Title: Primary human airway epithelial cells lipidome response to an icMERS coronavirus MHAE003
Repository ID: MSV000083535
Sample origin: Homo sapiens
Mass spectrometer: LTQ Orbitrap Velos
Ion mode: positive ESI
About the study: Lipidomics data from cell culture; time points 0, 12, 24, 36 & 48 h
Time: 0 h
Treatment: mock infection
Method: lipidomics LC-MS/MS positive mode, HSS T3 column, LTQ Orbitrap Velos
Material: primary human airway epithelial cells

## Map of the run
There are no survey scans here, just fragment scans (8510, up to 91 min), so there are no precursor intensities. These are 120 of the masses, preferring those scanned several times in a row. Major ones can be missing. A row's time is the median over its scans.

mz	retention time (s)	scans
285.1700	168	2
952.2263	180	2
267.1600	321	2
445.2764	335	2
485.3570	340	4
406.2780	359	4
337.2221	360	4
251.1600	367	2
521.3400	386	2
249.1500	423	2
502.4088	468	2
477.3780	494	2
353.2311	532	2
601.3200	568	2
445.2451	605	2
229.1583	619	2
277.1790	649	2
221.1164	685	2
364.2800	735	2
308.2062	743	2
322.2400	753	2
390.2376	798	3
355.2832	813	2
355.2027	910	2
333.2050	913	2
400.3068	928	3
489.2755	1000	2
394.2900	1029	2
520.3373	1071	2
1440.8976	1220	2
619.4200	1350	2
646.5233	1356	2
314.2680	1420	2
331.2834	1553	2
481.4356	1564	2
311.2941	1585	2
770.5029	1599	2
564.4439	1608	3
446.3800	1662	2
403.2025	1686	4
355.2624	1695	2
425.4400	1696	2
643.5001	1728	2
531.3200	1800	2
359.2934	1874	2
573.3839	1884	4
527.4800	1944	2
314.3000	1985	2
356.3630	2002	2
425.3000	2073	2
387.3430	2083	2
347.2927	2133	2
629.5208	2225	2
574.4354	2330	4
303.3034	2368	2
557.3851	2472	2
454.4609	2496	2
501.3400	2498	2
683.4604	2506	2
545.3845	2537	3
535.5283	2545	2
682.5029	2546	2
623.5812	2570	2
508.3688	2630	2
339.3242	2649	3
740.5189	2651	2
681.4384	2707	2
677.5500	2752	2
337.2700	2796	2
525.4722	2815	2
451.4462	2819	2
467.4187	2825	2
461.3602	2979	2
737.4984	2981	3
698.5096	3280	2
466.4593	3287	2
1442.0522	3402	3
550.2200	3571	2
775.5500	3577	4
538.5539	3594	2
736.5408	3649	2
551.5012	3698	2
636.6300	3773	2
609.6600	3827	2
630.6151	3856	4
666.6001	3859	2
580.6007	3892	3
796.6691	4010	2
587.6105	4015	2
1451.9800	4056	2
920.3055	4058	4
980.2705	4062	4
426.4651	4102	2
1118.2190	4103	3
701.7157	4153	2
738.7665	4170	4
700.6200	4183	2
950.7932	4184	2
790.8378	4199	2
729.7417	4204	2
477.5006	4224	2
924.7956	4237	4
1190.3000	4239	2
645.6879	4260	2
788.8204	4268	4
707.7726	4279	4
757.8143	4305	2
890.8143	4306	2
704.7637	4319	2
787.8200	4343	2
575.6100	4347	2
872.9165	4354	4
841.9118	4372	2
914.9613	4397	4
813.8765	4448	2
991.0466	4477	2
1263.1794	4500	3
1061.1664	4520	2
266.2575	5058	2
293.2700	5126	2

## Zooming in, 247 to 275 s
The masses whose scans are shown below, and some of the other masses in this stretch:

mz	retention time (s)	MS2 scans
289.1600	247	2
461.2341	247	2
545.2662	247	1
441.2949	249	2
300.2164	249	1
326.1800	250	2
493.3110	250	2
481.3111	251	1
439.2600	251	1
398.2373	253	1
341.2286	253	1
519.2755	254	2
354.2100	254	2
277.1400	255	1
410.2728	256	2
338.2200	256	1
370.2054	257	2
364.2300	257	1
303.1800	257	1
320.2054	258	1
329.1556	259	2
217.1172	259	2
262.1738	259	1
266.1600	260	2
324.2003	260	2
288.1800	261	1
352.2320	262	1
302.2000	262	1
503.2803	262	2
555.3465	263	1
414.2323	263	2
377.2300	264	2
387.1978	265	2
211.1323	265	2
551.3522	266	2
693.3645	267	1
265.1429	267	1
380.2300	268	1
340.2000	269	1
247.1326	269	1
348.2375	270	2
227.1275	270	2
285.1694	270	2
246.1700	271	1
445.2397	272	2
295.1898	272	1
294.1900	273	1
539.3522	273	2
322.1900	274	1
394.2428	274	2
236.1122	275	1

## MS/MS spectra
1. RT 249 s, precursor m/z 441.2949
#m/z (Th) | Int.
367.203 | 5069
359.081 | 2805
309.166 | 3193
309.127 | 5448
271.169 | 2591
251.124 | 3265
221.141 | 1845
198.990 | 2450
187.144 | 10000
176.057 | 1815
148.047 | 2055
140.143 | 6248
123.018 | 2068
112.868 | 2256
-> Small ions: 140.143 C9H18N+, 123.018 C5H3N2O2+.

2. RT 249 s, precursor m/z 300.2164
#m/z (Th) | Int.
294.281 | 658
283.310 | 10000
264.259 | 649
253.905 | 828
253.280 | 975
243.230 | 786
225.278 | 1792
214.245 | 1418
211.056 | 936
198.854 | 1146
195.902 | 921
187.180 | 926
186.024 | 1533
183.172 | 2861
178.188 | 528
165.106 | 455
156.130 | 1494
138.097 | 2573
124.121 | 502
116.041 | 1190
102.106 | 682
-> Tentative composition C16H30NO4+. A better scan would help confirm this. Much of the strong signal is not assigned to this ion.

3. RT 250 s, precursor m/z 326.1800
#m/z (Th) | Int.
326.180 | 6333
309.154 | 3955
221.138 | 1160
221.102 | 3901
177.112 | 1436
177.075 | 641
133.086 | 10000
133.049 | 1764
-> Neutral losses: NH3 to 309.154. Tentatively 1,3,6,9,12,15,18-heptaoxacycloicosan-2-one, O=C1OCCOCCOCCOCCOCCOCCO1 (C13H24O8, [M+NH4]+).
Ranked candidates for C13H24O8 [M+NH4]+:
1,3,6,9,12,15,18-heptaoxacycloicosan-2-one, O=C1OCCOCCOCCOCCOCCOCCO1 70%
1,4,7,10,13,16-hexaoxacyclooctadecane-2-carboxylic acid, O=C(O)C1COCCOCCOCCOCCOCCO1 5%
something else 25%

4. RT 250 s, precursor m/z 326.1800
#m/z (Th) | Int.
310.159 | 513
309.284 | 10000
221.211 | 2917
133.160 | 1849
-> The ion is C13H28NO8+. A better scan would help confirm this. Much of the strong signal is not assigned to this ion.

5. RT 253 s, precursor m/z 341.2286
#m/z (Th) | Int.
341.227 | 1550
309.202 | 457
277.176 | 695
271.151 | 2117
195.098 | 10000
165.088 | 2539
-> Tentative formulas, best first: C17H34NaO5+ 0.12.

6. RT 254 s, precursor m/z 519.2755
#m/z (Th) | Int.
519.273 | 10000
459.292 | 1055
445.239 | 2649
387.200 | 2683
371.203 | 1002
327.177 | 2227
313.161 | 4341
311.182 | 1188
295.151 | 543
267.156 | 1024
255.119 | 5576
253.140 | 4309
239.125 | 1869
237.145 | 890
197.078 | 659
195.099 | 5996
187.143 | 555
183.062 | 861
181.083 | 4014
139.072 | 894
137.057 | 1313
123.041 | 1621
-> Tentative formulas, best first: C23H44NaO11+ 0.16.

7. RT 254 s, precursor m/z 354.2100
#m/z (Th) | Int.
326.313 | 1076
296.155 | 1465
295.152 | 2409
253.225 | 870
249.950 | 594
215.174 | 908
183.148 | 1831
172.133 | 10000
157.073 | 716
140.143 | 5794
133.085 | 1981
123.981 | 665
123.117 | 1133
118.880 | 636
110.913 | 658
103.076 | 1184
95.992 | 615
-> Small ions: 140.143 C9H18N+, 123.117 C9H15+, 103.076 C5H11O2+. Tentative formulas, best first: C15H32NO8+ 0.13.

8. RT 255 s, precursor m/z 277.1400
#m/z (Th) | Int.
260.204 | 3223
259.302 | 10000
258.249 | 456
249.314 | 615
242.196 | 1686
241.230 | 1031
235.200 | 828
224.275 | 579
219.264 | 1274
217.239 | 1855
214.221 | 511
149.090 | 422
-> Tentative composition C14H22NaO4+. This ion alone may not settle the call. Much of the strong signal is not assigned to this ion.

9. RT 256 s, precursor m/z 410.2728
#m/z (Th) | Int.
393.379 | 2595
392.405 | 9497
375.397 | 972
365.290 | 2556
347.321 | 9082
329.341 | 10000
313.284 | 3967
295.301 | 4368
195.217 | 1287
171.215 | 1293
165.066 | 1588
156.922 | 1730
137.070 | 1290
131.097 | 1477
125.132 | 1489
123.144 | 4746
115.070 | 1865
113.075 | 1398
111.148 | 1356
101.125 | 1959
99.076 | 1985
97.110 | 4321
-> Tentative composition C19H40NO8+. A better scan would help confirm this. Much of the strong signal is not assigned to this ion.

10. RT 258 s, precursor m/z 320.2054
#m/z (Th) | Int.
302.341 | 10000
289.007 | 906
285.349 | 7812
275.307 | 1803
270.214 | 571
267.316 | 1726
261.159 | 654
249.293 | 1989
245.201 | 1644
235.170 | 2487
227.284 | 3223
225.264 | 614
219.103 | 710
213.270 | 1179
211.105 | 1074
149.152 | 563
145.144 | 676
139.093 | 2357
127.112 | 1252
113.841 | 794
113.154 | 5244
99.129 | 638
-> Tentative composition C15H30NO6+. A better scan would help confirm this. Much of the strong signal is not assigned to this ion.

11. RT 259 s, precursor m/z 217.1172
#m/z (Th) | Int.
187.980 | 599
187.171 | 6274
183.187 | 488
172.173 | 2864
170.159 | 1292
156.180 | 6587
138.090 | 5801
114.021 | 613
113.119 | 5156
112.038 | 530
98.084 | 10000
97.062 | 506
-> Likely formula C9H16N2O4 ([M+H]+, ion C9H17N2O4+).

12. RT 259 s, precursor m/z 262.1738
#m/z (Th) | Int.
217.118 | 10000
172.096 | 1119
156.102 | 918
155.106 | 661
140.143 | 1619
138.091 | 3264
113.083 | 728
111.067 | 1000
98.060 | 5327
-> Neutral losses: C2H7N to 217.118.

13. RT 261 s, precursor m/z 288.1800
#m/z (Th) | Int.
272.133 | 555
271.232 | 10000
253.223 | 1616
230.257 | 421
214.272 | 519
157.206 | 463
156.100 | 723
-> The ion is C14H26NO5+. A better scan would help confirm this. Much of the strong signal is not assigned to this ion.

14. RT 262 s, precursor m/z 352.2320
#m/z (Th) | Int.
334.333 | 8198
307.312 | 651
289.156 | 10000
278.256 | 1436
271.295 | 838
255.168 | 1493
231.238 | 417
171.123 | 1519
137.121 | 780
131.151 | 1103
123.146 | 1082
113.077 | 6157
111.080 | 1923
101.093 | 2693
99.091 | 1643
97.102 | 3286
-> The ion is C16H34NO7+. A better scan would help confirm this. Much of the strong signal is not assigned to this ion.

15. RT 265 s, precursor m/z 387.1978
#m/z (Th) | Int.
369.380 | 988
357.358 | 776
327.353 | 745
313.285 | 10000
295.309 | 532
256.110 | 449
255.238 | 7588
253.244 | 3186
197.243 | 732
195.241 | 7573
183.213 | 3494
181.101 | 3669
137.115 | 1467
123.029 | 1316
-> Tentative composition C17H32NaO8+. A better scan would help confirm this. Much of the strong signal is not assigned to this ion.

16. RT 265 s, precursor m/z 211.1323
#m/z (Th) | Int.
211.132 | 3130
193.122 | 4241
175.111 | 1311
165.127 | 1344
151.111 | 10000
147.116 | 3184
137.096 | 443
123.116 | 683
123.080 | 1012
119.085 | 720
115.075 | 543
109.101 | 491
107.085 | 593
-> Likely formula C12H18O3 ([M+H]+, ion C12H19O3+).

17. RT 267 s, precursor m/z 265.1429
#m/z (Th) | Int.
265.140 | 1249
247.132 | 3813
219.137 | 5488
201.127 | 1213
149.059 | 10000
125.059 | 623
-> The ion is C15H21O4+.

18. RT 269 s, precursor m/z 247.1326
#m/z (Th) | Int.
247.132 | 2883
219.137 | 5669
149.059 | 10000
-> The ion is C15H19O3+.
Ranked candidates for C15H20O4 [M+H-H2O]+:
5-(4-ethoxyphenyl)-3,3-dimethyl-5-oxopentanoic acid, CCOc1ccc(C(=O)CC(C)(C)CC(=O)O)cc1 48%
something else 52%

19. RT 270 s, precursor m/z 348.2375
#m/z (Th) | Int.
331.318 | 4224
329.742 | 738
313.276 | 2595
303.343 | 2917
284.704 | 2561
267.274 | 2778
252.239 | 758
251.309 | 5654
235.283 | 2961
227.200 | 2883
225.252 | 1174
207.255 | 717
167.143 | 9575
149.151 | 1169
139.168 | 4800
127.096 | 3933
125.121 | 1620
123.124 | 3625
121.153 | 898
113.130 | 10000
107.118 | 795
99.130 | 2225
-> Tentative composition C17H34NO6+. A better scan would help confirm this. Much of the strong signal is not assigned to this ion.

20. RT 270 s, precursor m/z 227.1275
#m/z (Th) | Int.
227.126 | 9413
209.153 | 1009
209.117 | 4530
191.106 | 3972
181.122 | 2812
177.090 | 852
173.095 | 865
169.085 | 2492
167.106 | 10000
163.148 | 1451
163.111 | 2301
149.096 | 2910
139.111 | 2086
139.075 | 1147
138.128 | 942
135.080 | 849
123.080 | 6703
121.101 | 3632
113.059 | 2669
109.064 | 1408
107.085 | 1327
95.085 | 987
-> Likely formula C12H18O4 ([M+H]+, ion C12H19O4+).

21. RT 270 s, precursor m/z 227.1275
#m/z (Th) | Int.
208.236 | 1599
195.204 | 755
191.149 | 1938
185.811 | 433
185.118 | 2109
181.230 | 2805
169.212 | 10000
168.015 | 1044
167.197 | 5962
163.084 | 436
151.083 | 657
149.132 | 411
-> Neutral losses: C2H2O to 185.118. The ion is C12H19O4+. A better scan would help confirm this. Much of the strong signal is not assigned to this ion.

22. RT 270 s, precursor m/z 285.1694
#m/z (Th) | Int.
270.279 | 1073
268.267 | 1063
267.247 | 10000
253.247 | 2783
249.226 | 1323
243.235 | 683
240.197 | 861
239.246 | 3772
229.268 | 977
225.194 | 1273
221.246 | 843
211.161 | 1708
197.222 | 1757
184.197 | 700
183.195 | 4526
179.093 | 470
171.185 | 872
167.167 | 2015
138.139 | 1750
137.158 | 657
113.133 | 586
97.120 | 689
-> Small ions: 113.133 C8H17+.

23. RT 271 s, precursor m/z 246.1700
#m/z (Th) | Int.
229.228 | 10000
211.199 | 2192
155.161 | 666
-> Tentative composition C12H24NO4+. A better scan would help confirm this. Much of the strong signal is not assigned to this ion.

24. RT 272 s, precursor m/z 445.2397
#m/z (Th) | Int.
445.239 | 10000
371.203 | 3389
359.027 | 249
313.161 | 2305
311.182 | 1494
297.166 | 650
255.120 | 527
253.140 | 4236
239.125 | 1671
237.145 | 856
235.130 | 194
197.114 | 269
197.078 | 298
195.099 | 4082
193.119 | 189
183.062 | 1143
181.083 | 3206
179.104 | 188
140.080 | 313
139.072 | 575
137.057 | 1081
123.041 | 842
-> Tentative composition C20H38NaO9+.

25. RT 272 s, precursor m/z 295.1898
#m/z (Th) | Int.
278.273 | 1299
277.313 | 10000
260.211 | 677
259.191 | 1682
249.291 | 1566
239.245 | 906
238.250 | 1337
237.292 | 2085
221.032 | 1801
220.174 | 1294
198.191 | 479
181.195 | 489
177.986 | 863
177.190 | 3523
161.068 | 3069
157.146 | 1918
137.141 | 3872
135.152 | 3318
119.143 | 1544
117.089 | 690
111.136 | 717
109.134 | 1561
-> The ion is C17H27O4+. A better scan would help confirm this. Much of the strong signal is not assigned to this ion.

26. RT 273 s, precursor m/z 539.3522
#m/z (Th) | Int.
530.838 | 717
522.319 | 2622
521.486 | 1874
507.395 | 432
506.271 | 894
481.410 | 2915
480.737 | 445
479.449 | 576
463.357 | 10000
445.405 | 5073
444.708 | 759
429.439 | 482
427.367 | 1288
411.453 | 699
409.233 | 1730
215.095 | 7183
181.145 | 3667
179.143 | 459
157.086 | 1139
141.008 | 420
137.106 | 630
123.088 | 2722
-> Small ions: 157.086 C8H13O3+, 137.106 C8H13N2+.

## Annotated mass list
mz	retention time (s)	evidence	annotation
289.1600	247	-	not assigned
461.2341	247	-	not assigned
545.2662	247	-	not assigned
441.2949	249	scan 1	not assigned
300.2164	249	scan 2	tentatively C16H30NO4+ (the spectrum may be mixed)
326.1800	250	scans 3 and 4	tentatively 1,3,6,9,12,15,18-heptaoxacycloicosan-2-one, C13H24O8 [M+NH4]+, usually a lab contaminant
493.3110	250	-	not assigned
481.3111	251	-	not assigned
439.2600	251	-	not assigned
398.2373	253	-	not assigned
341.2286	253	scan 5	not assigned
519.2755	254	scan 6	not assigned
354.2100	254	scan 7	not assigned
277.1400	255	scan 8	tentatively C14H22NaO4+ (the spectrum may be mixed)
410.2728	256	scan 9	tentatively C19H40NO8+ (the spectrum may be mixed)
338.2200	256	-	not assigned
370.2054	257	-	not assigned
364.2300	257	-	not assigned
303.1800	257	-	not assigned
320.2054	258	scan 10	tentatively C15H30NO6+ (the spectrum may be mixed)
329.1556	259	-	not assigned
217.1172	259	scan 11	probably C9H16N2O4 [M+H]+
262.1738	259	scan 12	not assigned
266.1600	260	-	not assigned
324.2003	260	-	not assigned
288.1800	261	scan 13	probably C14H26NO5+ (the spectrum may be mixed)
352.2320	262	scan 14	probably C16H34NO7+ (the spectrum may be mixed)
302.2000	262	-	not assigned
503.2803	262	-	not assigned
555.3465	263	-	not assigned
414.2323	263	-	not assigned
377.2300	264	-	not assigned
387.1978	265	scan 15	tentatively C17H32NaO8+ (the spectrum may be mixed)
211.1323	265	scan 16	probably C12H18O3 [M+H]+
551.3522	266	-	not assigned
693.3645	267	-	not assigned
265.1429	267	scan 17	C15H21O4+
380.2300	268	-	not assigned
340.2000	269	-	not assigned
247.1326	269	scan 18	C15H19O3+
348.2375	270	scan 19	tentatively C17H34NO6+ (the spectrum may be mixed)
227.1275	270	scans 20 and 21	probably C12H18O4 [M+H]+
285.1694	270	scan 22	not assigned
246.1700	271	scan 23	tentatively C12H24NO4+ (the spectrum may be mixed)
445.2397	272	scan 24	tentatively C20H38NaO9+
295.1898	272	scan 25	probably C17H27O4+ (the spectrum may be mixed)
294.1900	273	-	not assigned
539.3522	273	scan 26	not assigned
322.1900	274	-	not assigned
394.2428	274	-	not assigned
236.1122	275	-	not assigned